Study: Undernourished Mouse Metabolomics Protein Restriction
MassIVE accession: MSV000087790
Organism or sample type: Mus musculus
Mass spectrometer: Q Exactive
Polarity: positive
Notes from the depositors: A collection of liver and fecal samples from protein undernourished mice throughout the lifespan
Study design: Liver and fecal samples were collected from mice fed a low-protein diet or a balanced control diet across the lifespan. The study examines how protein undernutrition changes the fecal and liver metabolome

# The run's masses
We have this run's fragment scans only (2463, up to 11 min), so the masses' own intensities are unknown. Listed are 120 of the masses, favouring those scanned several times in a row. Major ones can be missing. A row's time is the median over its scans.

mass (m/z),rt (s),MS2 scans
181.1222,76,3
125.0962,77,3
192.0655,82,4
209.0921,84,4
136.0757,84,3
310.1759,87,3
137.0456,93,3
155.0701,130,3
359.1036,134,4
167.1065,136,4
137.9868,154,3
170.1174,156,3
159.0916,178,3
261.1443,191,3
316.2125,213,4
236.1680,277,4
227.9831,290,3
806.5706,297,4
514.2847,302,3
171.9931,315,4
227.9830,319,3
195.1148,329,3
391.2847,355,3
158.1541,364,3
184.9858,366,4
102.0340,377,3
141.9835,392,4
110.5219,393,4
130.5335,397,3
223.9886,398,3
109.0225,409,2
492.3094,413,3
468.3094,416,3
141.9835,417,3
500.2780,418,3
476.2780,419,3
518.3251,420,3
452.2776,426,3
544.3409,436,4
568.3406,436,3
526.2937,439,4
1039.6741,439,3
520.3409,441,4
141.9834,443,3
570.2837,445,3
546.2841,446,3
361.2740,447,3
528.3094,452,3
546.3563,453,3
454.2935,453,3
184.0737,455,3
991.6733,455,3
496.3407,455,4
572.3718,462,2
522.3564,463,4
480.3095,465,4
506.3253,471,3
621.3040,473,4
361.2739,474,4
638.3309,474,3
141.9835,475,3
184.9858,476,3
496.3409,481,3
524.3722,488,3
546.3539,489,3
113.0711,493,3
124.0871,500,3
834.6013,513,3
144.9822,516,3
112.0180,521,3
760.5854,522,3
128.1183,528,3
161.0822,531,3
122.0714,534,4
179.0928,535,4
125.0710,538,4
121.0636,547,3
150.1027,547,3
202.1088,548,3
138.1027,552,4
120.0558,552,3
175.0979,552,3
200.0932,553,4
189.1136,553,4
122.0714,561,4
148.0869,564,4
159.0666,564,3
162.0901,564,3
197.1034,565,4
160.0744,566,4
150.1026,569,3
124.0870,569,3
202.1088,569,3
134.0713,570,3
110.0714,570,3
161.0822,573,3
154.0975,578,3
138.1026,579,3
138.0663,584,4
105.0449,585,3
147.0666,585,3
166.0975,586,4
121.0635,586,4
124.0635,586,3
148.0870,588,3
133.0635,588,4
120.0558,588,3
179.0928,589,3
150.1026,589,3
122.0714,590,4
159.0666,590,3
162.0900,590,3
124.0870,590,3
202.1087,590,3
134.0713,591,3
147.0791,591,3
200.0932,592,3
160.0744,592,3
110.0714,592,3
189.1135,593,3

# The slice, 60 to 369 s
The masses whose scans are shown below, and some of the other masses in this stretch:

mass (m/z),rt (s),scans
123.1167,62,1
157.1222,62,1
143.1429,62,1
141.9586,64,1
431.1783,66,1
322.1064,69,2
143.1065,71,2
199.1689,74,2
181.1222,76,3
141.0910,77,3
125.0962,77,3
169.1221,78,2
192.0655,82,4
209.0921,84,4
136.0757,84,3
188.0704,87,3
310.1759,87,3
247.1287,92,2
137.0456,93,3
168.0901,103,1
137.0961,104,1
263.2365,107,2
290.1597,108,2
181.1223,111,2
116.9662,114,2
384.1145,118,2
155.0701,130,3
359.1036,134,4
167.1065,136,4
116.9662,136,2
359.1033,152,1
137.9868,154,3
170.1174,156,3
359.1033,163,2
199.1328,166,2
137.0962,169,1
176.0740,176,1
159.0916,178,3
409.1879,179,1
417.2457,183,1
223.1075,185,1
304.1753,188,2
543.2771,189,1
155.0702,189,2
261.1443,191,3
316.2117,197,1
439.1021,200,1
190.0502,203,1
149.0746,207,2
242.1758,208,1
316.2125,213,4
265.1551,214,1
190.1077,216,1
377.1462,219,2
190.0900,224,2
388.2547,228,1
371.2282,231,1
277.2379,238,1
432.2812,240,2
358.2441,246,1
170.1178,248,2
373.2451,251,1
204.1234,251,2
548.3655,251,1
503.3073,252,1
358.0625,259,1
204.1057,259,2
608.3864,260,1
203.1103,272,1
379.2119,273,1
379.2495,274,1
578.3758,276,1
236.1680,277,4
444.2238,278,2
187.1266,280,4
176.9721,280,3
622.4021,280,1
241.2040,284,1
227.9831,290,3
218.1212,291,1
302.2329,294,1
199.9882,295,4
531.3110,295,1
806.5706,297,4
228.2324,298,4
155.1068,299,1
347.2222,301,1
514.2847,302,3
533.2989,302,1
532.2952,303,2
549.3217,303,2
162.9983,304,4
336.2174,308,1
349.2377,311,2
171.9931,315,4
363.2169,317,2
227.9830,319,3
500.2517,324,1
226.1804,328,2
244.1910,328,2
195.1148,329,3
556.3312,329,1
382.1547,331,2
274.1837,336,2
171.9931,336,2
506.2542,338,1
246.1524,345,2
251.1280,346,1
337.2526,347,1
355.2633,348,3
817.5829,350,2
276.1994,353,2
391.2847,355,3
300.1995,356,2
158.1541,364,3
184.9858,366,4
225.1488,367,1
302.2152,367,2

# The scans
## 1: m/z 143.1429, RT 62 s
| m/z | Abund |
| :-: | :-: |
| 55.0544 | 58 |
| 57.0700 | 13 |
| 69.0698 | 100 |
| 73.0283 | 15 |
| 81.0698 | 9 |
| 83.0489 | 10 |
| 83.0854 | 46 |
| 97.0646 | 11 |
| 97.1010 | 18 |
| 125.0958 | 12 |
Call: Assigned product ions: 97.1010 C7H13+, 83.0854 C6H11+, 81.0698 C6H9+, 69.0698 C5H9+, 57.0700 C4H9+, 55.0544 C4H7+. Ion C9H19O+, likely [M+H]+ of C9H18O; structure open.

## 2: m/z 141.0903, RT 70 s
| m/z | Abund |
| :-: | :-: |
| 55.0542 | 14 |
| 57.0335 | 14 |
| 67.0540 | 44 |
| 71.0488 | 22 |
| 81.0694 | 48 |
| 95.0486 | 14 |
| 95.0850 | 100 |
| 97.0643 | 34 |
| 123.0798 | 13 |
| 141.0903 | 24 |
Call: Mass differences fit H2O to 123.0798, CH2O2 to 95.0850, C2H6O to 95.0486, C2H4O2 to 81.0694. Fragments with one fitting formula: 95.0850 C7H11+, 81.0694 C6H9+, 71.0488 C4H7O+, 67.0540 C5H7+, 57.0335 C3H5O+.

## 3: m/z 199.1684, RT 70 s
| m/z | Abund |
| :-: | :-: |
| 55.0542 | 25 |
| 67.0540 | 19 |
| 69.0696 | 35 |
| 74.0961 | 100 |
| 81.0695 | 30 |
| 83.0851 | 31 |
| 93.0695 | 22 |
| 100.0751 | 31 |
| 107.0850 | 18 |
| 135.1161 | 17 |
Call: Ion C12H23O2+, likely [M+H]+ of C12H22O2; structure open.

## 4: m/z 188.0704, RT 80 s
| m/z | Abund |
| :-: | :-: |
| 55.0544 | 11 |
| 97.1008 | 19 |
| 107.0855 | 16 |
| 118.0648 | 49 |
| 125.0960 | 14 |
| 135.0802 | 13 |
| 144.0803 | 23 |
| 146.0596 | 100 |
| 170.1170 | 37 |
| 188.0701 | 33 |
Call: Fragment formulas: 146.0596 C9H8NO+, 144.0803 C10H10N+, 118.0648 C8H8N+. Ion formula C11H10NO2+; adduct and structure open.

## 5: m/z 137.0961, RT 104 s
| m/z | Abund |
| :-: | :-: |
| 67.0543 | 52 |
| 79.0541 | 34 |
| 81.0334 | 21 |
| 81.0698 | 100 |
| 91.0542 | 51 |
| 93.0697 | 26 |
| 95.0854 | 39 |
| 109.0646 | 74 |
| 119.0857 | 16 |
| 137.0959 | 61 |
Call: Ion formula C9H13O+; adduct and structure open.

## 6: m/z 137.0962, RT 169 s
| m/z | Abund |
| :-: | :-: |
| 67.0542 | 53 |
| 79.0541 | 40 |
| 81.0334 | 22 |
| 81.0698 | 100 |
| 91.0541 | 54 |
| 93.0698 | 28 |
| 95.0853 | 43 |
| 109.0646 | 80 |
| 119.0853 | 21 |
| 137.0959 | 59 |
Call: Ion formula C9H13O+; adduct and structure open.

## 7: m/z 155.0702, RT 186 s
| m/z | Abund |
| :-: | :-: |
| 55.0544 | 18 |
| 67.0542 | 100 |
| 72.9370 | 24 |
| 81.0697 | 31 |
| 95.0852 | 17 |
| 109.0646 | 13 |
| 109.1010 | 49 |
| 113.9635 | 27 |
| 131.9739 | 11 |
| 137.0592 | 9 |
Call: Mass differences fit CH2O2 to 109.0646, C2H2O3 to 81.0697. Peaks explained: 137.0592 C8H9O2+, 109.0646 C7H9O+, 81.0697 C6H9+, 67.0542 C5H7+, 55.0544 C4H7+. Ion C8H11O3+, likely [M+H]+ of C8H10O3; structure open.

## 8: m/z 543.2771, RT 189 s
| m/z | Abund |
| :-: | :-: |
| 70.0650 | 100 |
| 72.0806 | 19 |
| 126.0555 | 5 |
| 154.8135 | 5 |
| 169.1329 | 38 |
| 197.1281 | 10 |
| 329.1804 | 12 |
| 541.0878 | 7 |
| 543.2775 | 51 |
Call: Fragment formulas: 169.1329 C9H17N2O+, 72.0806 C4H10N+, 70.0650 C4H8N+. Ion C23H39N6O9+, likely [M+H]+ of C23H38N6O9; structure open.
Structure candidates for C23H38N6O9 [M+H]+, most likely first: CC(C)C(N)C(=O)NC(CC(=O)O)C(=O)N1CCCC1C(=O)NC(C(=O)NC(CC(N)=O)C(=O)O)C(C)C (in silico): 20%; other: 80%

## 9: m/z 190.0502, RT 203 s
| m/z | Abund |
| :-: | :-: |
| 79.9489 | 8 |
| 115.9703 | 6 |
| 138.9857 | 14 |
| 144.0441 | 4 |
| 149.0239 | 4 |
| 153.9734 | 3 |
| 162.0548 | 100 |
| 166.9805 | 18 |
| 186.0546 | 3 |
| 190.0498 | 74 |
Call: Assigned ions: 162.0548 C9H8NO2+, 149.0239 C8H5O3+, 144.0441 C9H6NO+. Ion C10H8NO3+, likely [M+H]+ of C10H7NO3; structure open.

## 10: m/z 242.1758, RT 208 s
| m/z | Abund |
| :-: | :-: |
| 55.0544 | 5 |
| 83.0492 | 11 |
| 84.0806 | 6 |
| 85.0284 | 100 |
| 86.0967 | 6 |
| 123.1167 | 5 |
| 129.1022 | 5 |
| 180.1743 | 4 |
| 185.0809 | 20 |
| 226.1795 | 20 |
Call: Peaks explained: 86.0967 C5H12N+, 85.0284 C4H5O2+, 84.0806 C5H10N+, 83.0492 C5H7O+. Best ion formula, uncertain: C13H24NO3+.

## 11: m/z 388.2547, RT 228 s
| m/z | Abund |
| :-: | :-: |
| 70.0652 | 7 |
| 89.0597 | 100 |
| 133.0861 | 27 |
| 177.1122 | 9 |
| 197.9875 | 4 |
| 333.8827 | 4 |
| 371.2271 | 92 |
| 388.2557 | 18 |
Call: Fragments: 371.2271 C16H35O9+, 177.1122 C8H17O4+, 133.0861 C6H13O3+, 89.0597 C4H9O2+. Best structure, with high confidence: Octaethylene glycol, OCCOCCOCCOCCOCCOCCOCCOCCO (C16H34O9, [M+NH4]+). Likely class: Organooxygen compounds.
Structure candidates for C16H34O9 [M+NH4]+, most likely first: Octaethylene glycol, OCCOCCOCCOCCOCCOCCOCCOCCO: 91%; other: 9%

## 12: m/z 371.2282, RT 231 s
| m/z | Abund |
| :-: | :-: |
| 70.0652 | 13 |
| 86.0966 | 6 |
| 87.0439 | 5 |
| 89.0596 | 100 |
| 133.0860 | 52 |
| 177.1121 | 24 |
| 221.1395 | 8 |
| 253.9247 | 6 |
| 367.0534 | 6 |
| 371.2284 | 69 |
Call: Appears at about the same time as scan 11, and together they fit one molecule, C16H34O9, as [M+NH4]+ there and [M+H]+ here. Going by this scan only: Fragments with one fitting formula: 133.0860 C6H13O3+, 89.0596 C4H9O2+, 87.0439 C4H7O2+, 86.0966 C5H12N+, 70.0652 C4H8N+. Often a marker: 133.0860 (polyethylene glycol unit), 89.0596 (polyethylene glycol unit); isomers are possible. Candidate ion formulas, none certain: C17H31N4O5+, score 0.11.

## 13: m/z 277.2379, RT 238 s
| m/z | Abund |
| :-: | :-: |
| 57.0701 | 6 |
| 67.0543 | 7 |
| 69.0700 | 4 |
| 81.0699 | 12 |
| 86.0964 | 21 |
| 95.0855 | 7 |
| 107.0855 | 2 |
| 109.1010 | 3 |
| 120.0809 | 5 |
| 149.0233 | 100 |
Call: Fragments with one fitting formula: 120.0809 C8H10N+, 86.0964 C5H12N+, 67.0543 C5H7+, 57.0701 C4H9+. Often a marker: 86.0964 (leucine or isoleucine immonium); isomers are possible.

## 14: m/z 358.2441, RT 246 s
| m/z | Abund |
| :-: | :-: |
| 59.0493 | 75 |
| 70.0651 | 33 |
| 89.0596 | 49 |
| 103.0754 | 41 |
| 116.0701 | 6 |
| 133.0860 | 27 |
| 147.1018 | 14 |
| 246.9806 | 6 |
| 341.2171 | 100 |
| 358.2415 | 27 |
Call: Ion formula C15H36NO8+; adduct and structure open.

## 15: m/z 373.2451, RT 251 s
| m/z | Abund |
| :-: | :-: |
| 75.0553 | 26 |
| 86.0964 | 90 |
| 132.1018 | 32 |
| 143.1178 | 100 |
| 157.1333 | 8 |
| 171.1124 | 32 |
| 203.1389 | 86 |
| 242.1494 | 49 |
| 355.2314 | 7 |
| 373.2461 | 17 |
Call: Ion C17H33N4O5+, likely [M+H]+ of C17H32N4O5; structure open.

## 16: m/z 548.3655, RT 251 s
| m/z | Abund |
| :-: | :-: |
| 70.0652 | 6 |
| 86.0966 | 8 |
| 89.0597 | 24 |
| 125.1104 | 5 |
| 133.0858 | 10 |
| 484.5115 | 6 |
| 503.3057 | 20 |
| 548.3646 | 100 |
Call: Mass differences fit C2H7N to 503.3057. Fragments with one fitting formula: 133.0858 C6H13O3+, 89.0597 C4H9O2+, 86.0966 C5H12N+, 70.0652 C4H8N+. Often a marker: 133.0858 (polyethylene glycol unit), 89.0597 (polyethylene glycol unit), 86.0966 (leucine or isoleucine immonium); isomers are possible.

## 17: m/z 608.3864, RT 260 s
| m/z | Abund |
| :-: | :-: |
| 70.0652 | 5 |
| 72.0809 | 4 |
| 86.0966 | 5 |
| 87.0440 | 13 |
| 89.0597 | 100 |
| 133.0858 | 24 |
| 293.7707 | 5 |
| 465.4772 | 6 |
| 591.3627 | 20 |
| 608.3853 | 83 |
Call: Assigned ions: 133.0858 C6H13O3+, 89.0597 C4H9O2+, 87.0440 C4H7O2+. Best structure, with high confidence: HO-PEG13-OH, OCCOCCOCCOCCOCCOCCOCCOCCOCCOCCOCCOCCOCCO (C26H54O14, [M+NH4]+).
Structure candidates for C26H54O14 [M+NH4]+, most likely first: HO-PEG13-OH, OCCOCCOCCOCCOCCOCCOCCOCCOCCOCCOCCOCCOCCO: 92%; other: 8%

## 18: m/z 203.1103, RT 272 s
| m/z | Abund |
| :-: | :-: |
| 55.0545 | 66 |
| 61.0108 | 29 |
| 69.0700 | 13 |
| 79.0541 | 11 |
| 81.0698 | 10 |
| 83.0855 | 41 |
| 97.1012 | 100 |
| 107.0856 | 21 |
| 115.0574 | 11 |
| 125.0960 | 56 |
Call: Fragment formulas: 125.0960 C8H13O+, 97.1012 C7H13+, 55.0545 C4H7+. Ion formula C10H19O2S+; adduct and structure open.

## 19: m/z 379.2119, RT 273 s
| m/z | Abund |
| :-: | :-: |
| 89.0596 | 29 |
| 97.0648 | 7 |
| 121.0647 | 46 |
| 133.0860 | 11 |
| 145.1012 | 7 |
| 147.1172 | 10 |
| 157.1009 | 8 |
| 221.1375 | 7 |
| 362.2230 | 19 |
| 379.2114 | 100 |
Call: Ion C21H31O6+, likely [M+H]+ of C21H30O6; structure open.
Structure candidates for C21H30O6 [M+H]+, most likely first: CC12CCC(=O)C=C1CCC1C2C(O)CC2(C)C1CCC2(O)C(=O)C(O)O: 15%; CC12CCC(=O)C=C1CCC1C2C(O)CC23COC(O)(CO)C2(O)CCC13: 13%; CC12CCC(=O)CC1=CCC1C2C(O)CC2(C)C1CC(O)C2(O)C(=O)CO: 7%; 18-hydroxycortisol, CC12CCC(=O)C=C1CCC1C2C(O)CC2(CO)C1CCC2(O)C(=O)CO: 6%; CC12CCC(=O)C=C1CCC1C2C(O)(O)CC2(C)C1CCC2(O)C(=O)CO: 6%; other: 53%

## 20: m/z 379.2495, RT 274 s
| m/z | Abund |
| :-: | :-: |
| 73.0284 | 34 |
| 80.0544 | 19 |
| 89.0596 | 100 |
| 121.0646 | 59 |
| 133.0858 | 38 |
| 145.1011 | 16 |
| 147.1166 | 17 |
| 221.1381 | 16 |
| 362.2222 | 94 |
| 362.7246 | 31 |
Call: Mass differences fit NH3 to 362.2222. Fragments with one fitting formula: 147.1166 C11H15+, 133.0858 C6H13O3+, 121.0646 C8H9O+, 89.0596 C4H9O2+, 73.0284 C3H5O2+. Often a marker: 133.0858 (polyethylene glycol unit), 89.0596 (polyethylene glycol unit); isomers are possible.

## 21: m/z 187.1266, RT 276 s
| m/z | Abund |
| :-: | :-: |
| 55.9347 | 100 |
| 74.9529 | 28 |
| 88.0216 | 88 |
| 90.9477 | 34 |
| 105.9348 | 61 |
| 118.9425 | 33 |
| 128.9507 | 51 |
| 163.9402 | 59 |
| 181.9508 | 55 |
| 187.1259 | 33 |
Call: Ion formula C9H19N2S+; adduct and structure open. This scan alone may not settle the call. Much of the strong signal is not assigned to this ion.

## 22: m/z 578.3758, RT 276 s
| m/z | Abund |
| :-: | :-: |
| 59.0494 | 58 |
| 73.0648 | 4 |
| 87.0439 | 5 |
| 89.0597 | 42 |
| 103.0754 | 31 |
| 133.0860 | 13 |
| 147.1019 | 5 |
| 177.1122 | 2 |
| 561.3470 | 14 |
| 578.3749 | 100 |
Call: Mass differences fit NH3 to 561.3470. Assigned ions: 561.3470 C25H53O13+, 103.0754 C5H11O2+, 89.0597 C4H9O2+, 59.0494 C3H7O+. Likely COCCOCCOCCOCCOCCOCCOCCOCCOCCOCCOCCOCCO (C25H52O13, [M+NH4]+). Likely class: Organooxygen compounds.
Structure candidates for C25H52O13 [M+NH4]+, most likely first: COCCOCCOCCOCCOCCOCCOCCOCCOCCOCCOCCOCCO: 72%; other: 28%

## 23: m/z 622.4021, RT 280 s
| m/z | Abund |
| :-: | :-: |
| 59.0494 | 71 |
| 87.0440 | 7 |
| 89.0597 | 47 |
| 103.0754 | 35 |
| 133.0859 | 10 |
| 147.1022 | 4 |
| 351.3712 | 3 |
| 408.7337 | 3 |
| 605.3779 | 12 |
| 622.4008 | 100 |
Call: Fragment formulas: 89.0597 C4H9O2+, 59.0494 C3H7O+. [M+NH4]+ of C27H56O14; best candidate, uncertain: COCCOCCOCCOCCOCCOCCOCCOCCOCCOCCOCCOCCOCCO.
Structure candidates for C27H56O14 [M+NH4]+, most likely first: COCCOCCOCCOCCOCCOCCOCCOCCOCCOCCOCCOCCOCCO: 63%; other: 37%

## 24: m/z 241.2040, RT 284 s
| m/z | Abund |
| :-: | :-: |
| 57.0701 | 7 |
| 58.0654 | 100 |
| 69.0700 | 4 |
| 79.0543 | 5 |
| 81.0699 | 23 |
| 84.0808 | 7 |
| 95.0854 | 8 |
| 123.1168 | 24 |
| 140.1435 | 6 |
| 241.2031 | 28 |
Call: Fragments with one fitting formula: 140.1435 C9H18N+, 84.0808 C5H10N+, 58.0654 C3H8N+.

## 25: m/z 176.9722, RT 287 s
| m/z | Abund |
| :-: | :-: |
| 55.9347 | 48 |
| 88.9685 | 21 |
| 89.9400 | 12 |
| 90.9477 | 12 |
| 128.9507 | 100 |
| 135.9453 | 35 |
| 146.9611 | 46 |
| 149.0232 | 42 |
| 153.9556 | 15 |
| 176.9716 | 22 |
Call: Likely inorganic or metal-containing ion.

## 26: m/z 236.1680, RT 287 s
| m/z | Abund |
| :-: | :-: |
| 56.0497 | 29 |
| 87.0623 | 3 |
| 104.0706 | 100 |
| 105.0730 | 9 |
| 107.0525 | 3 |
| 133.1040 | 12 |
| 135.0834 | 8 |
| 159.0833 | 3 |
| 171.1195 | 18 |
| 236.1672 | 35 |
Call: Fragments with one fitting formula: 104.0706 C4H10NO2+. Candidate ion formulas, none certain: C11H26NO2S+, score 0.83. If right, neutral C11H25NO2S, [M+H]+.

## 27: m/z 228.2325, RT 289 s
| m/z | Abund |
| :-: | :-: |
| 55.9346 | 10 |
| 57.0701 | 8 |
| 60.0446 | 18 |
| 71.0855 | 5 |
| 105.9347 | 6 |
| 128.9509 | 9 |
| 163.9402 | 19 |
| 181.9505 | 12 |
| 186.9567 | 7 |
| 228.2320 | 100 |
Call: Ion formula C14H30NO+; adduct and structure open.

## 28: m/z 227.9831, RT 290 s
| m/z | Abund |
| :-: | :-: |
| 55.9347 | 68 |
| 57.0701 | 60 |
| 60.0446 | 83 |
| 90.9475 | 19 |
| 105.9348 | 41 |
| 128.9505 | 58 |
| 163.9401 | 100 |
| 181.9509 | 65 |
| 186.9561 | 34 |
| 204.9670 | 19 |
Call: Likely inorganic or metal-containing ion.

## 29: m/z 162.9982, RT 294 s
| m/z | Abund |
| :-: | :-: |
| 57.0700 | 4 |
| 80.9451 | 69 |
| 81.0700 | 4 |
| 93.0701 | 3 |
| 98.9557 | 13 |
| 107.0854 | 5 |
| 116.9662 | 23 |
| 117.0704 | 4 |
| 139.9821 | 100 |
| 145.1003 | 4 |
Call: Likely inorganic or metal-containing ion.

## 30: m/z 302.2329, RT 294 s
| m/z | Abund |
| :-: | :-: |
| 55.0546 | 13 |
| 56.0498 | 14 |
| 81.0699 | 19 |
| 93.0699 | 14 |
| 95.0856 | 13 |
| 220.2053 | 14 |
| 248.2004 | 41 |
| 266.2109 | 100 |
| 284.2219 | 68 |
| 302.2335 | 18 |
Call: Assigned product ions: 284.2219 C16H30NO3+, 266.2109 C16H28NO2+. Ion formula C16H32NO4+; adduct and structure open.
Structure candidates for C16H31NO4 [M+H]+, most likely first: O=C(O)CCCCCCCCCC1CCC(O)C(CO)N1 (in silico): 11%; other: 89%

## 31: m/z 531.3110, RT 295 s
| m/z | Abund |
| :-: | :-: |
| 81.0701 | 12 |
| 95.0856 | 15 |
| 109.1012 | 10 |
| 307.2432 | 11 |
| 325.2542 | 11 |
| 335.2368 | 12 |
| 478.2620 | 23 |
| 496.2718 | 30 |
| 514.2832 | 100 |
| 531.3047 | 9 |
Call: Mass differences fit NH3 to 514.2832, H2O + NH3 to 496.2718. Fragments: 514.2832 C26H44NO7S+, 496.2718 C26H42NO6S+, 478.2620 C26H40NO5S+, 95.0856 C7H11+. Best ion formula, uncertain: C26H47N2O7S+.
Structure candidates for C26H43NO7S [M+NH4]+, most likely first: CC(=CCC(=O)NCCS(=O)(=O)O)C1CCC2C3C(O)C(O)C4CC(O)CCC4(C)C3CCC12C (in silico): 11%; CC(CC(O)C(=O)NCCS(=O)(=O)O)C1CCC2C3C(=O)CC4CC(O)CCC4(C)C3CCC12C (in silico): 4%; other: 85%

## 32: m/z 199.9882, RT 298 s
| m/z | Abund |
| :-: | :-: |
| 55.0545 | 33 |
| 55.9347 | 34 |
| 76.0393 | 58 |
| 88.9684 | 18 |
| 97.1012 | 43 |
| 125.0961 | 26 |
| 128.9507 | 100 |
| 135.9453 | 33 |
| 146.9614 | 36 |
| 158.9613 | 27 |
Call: Likely inorganic or metal-containing ion.

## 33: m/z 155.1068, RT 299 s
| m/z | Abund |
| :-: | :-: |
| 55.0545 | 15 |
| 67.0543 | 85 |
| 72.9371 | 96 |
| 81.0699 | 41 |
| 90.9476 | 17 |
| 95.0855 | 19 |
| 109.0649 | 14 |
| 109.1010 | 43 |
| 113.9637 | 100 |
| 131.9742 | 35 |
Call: Mass differences fit CH2O2 to 109.1010, C2H6O to 109.0649, C2H4O2 to 95.0855. Assigned ions: 109.1010 C8H13+, 81.0699 C6H9+, 67.0543 C5H7+. Ion C9H15O2+, likely [M+H]+ of C9H14O2; structure open. Much of the strong signal is not assigned to this ion.

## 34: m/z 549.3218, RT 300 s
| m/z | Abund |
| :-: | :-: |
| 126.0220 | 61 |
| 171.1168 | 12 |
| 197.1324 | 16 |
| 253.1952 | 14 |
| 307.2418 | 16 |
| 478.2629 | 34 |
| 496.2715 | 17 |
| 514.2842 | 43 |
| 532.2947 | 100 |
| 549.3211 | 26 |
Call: Mass differences fit NH3 to 532.2947, H2O + NH3 to 514.2842. Fragments: 532.2947 C26H46NO8S+, 514.2842 C26H44NO7S+, 496.2715 C26H42NO6S+, 478.2629 C26H40NO5S+, 197.1324 C15H17+, 126.0220 C2H8NO3S+. [M+NH4]+ of C26H45NO8S; a weak lead is CC(CC(O)C(=O)NCCS(=O)(=O)O)C1CCC2C3C(O)CC4CC(O)CCC4(C)C3CC(O)C12C or something close to it.
Structure candidates for C26H45NO8S [M+NH4]+, most likely first: CC(CC(O)C(=O)NCCS(=O)(=O)O)C1CCC2C3C(O)CC4CC(O)CCC4(C)C3CC(O)C12C: 25%; CC(CC(O)C(=O)NCCS(=O)(=O)O)C1CC(O)C2C3C(O)CC4CC(O)CCC4(C)C3CCC12C: 7%; other: 68%

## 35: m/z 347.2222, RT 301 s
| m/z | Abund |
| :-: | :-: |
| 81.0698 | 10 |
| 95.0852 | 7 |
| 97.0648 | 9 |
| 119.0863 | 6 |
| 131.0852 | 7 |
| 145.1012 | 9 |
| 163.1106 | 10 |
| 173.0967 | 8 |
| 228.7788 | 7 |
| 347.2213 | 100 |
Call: Likely Corticosterone, CC12CCC(=O)C=C1CCC1C2C(O)CC2(C)C(C(=O)CO)CCC12 (C21H30O4, [M+H]+).
Structure candidates for C21H30O4 [M+H]+, most likely first: Corticosterone, CC12CCC(=O)C=C1CCC1C2C(O)CC2(C)C(C(=O)CO)CCC12: 73%; 6beta-hydroxy-11-deoxycorticosterone, CC12CCC(=O)C=C1C(O)CC1C2CCC2(C)C(C(=O)CO)CCC12: 8%; CC(=O)C1CCC2C3=CC(=O)C4CC(O)C(O)CC4(C)C3CCC12C: 5%; 6beta,11alpha-Dihydroxyprogesterone, CC(=O)C1CCC2C3CC(O)C4=CC(=O)CCC4(C)C3C(O)CC12C: 5%; other: 9%

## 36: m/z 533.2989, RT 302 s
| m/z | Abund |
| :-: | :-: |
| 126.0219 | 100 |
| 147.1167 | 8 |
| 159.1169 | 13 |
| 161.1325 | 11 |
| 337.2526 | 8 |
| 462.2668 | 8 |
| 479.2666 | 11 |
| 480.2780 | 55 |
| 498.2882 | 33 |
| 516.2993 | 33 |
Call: Mass differences fit 3 H2O to 479.2666. Ion C26H46NO8S+, likely [M+H]+ of C26H45NO8S; structure open. What was isolated is the M+1 isotope of that ion.

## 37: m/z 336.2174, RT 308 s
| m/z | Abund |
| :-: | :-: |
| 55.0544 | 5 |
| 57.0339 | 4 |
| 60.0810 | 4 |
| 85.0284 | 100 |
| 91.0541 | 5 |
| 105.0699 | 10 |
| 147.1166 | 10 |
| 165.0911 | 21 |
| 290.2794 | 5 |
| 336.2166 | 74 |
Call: Ion formula C19H30NO4+; adduct and structure open. Likely class: Fatty Acyls.

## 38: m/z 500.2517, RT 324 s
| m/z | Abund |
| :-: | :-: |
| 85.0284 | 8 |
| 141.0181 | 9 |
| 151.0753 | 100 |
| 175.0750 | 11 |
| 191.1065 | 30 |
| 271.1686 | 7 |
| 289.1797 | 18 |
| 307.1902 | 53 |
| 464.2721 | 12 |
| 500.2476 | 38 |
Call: Ion C24H38NO10+, likely [M+NH4]+ of C24H34O10; structure open.

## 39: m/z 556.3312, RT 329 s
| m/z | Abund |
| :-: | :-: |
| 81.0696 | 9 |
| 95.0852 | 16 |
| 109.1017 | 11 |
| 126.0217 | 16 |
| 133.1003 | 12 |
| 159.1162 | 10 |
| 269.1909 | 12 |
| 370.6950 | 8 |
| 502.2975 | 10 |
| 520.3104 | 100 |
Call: Assigned product ions: 520.3104 C29H46NO5S+, 126.0217 C2H8NO3S+. Ion formula C29H50NO7S+; adduct and structure open. Likely class: Steroids and steroid derivatives.

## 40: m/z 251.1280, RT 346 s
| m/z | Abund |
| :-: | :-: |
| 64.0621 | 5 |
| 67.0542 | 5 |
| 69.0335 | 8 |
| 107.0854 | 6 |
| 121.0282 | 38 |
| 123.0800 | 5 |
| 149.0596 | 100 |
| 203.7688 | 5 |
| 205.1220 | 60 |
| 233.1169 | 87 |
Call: Ion C14H19O4+, likely [M+H]+ of C14H18O4; structure open. Likely class: Organooxygen compounds.
Structure candidates for C14H18O4 [M+H]+, most likely first: 5-(4-ethoxyphenyl)-3-methyl-5-oxopentanoic acid, CCOc1ccc(C(=O)CC(C)CC(=O)O)cc1: 22%; 6-(4-ethoxyphenyl)-6-oxohexanoic acid, CCOc1ccc(C(=O)CCCCC(=O)O)cc1: 17%; other: 61%

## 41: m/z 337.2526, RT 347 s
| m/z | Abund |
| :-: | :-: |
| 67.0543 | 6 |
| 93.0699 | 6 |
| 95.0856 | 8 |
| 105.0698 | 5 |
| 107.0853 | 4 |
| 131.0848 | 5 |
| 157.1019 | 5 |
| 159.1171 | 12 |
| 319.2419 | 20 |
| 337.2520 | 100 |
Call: Assigned product ions: 319.2419 C24H31+, 159.1171 C12H15+, 95.0856 C7H11+. Ion formula C24H33O+; adduct and structure open. May be an in-source fragment.

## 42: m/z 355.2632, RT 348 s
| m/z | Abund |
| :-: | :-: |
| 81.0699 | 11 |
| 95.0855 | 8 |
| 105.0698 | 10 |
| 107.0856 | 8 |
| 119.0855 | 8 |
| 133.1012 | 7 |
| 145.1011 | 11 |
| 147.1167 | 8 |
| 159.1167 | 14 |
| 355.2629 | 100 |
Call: Assigned ions: 159.1167 C12H15+, 145.1011 C11H13+, 105.0698 C8H9+, 81.0699 C6H9+. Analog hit: Bufalin | CC12CCC(O)CC1CCC1C2CCC2(C)C(c3ccc(=O)oc3)CCC12O | [M+H]+ | delta -31.9898 | -O2. Likely C24H34O2, observed as [M+H]+. Reads as two oxygens fewer. The formula is firmer than the structure.

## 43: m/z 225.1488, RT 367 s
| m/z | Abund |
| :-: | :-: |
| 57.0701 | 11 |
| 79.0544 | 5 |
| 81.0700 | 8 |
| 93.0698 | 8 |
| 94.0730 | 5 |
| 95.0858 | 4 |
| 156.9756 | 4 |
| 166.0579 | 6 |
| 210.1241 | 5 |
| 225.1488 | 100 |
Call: Ion formula C13H21O3+; adduct and structure open.

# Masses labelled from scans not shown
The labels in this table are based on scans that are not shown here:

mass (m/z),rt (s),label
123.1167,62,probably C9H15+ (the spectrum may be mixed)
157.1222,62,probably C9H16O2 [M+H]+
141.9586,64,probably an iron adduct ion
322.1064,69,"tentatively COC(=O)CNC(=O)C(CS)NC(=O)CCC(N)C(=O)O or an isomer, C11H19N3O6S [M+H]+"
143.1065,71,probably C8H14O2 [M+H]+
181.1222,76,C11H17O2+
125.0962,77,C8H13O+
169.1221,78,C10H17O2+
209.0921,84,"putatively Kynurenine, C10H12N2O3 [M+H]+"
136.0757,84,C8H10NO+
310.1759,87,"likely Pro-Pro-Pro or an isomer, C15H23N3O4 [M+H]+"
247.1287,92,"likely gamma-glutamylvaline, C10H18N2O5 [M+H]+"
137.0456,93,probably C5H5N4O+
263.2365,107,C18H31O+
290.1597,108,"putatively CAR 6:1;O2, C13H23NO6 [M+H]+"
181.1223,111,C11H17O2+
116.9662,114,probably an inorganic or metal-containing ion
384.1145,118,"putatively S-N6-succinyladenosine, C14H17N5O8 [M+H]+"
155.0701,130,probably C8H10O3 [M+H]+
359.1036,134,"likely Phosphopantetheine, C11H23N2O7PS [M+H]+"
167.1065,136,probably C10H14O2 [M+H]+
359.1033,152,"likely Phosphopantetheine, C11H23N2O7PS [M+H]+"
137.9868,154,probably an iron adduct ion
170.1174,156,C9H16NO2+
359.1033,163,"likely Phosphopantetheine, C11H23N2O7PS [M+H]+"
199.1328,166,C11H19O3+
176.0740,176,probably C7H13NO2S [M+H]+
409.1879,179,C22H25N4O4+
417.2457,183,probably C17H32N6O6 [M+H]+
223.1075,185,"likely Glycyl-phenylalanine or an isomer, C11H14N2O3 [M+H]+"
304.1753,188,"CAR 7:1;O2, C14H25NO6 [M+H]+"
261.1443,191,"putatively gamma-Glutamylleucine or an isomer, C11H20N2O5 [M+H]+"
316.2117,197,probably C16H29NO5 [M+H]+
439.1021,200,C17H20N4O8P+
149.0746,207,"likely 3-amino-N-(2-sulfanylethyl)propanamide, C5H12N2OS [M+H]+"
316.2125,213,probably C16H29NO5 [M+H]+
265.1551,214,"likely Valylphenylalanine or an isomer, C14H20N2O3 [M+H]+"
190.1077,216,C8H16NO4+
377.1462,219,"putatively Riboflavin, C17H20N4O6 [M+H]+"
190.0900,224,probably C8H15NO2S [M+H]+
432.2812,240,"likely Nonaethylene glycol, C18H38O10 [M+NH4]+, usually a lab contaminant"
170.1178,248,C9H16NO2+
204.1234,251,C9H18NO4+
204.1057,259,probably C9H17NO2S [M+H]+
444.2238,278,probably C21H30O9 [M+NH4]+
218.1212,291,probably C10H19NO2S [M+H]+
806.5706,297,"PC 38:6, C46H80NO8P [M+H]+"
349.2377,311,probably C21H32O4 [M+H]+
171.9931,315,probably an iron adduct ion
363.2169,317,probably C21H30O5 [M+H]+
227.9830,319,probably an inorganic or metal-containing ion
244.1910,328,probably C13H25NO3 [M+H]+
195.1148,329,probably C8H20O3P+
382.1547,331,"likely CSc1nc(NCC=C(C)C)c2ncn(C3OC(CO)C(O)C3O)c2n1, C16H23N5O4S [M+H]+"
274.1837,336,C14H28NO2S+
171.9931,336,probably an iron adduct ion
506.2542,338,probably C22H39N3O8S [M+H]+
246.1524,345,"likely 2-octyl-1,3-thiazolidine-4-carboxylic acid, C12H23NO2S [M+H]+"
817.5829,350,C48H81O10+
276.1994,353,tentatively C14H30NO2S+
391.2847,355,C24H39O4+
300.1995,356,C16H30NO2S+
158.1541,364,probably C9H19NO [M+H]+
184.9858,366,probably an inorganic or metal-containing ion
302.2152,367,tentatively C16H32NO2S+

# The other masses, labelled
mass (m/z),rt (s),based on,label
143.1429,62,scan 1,probably C9H18O [M+H]+
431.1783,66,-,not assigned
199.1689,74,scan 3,probably C12H22O2 [M+H]+
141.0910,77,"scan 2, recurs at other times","not assigned (perhaps background, or a peak's tail)"
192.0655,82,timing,probably [M+H-NH3]+ of the molecule that gives 209.0921 (putatively Kynurenine)
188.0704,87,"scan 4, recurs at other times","C11H10NO2+ (perhaps background, or a peak's tail)"
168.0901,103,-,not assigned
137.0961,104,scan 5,C9H13O+
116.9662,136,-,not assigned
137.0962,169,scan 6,C9H13O+
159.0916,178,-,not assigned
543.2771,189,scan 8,probably C23H38N6O9 [M+H]+
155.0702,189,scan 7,probably C8H10O3 [M+H]+
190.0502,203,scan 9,probably C10H7NO3 [M+H]+
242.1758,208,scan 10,tentatively C13H24NO3+
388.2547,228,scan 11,"Octaethylene glycol, C16H34O9 [M+NH4]+, usually a lab contaminant"
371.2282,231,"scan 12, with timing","probably [M+H]+ of the molecule that gives 388.2547 (Octaethylene glycol), usually a lab contaminant"
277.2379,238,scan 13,not assigned
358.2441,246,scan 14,"C15H36NO8+, in a PEG-type series, so probably a contaminant"
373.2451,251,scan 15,probably C17H32N4O5 [M+H]+
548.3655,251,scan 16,not assigned
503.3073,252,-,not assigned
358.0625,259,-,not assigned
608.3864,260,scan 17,"HO-PEG13-OH, C26H54O14 [M+NH4]+, usually a lab contaminant"
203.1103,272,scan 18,C10H19O2S+
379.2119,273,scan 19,probably C21H30O6 [M+H]+
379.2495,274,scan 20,not assigned
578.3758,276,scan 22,"likely COCCOCCOCCOCCOCCOCCOCCOCCOCCOCCOCCOCCO, C25H52O13 [M+NH4]+, usually a lab contaminant"
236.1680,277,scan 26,not assigned
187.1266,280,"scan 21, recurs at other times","probably C9H19N2S+ (the spectrum may be mixed) (perhaps background, or a peak's tail)"
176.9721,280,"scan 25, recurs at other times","probably an inorganic or metal-containing ion (perhaps background, or a peak's tail)"
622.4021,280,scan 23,"tentatively COCCOCCOCCOCCOCCOCCOCCOCCOCCOCCOCCOCCOCCO, C27H56O14 [M+NH4]+, usually a lab contaminant"
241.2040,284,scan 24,not assigned
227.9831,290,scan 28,probably an inorganic or metal-containing ion
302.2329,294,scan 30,C16H32NO4+
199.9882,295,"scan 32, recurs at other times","probably an inorganic or metal-containing ion (perhaps background, or a peak's tail)"
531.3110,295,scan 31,tentatively C26H47N2O7S+
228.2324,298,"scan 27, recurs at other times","probably C14H30NO+ (perhaps background, or a peak's tail)"
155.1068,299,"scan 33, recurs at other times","probably C9H14O2 [M+H]+ (the spectrum may be mixed) (perhaps background, or a peak's tail)"
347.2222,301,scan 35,"likely Corticosterone, C21H30O4 [M+H]+"
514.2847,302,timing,probably [M+H-H2O]+ of the molecule that gives 549.3217 (C26H45NO8S)
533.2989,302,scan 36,perhaps an isotope peak of C26H46NO8S+
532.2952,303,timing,probably [M+H]+ of the molecule that gives 549.3217 (C26H45NO8S)
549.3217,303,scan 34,"tentatively CC(CC(O)C(=O)NCCS(=O)(=O)O)C1CCC2C3C(O)CC4CC(O)CCC4(C)C3CC(O)C12C or an isomer, C26H45NO8S [M+NH4]+"
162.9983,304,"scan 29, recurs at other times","probably an inorganic or metal-containing ion (perhaps background, or a peak's tail)"
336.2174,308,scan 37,C19H30NO4+
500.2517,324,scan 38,probably C24H34O10 [M+NH4]+
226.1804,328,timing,probably [M+H-H2O]+ of the molecule that gives 244.1910 (C13H25NO3)
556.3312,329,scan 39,C29H50NO7S+
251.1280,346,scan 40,probably C14H18O4 [M+H]+
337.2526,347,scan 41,C24H33O+
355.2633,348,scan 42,probably C24H34O2 [M+H]+
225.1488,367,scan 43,C13H21O3+

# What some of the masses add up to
- At 84 s, 2 masses probably come from one molecule, putatively Kynurenine (C10H12N2O3): 209.0921 [M+H]+ and 192.0655 [M+H-NH3]+.
- At 228 s, 2 masses probably come from one molecule, Octaethylene glycol (C16H34O9), usually a lab contaminant: 388.2547 [M+NH4]+ and 371.2282 [M+H]+.
- At 303 s, 3 masses probably come from one molecule, tentatively CC(CC(O)C(=O)NCCS(=O)(=O)O)C1CCC2C3C(O)CC4CC(O)CCC4(C)C3CC(O)C12C or an isomer (C26H45NO8S): 549.3217 [M+NH4]+, 532.2952 [M+H]+ and 514.2847 [M+H-H2O]+.
- At 328 s, 2 masses probably come from one molecule, C13H25NO3: 244.1910 [M+H]+ and 226.1804 [M+H-H2O]+.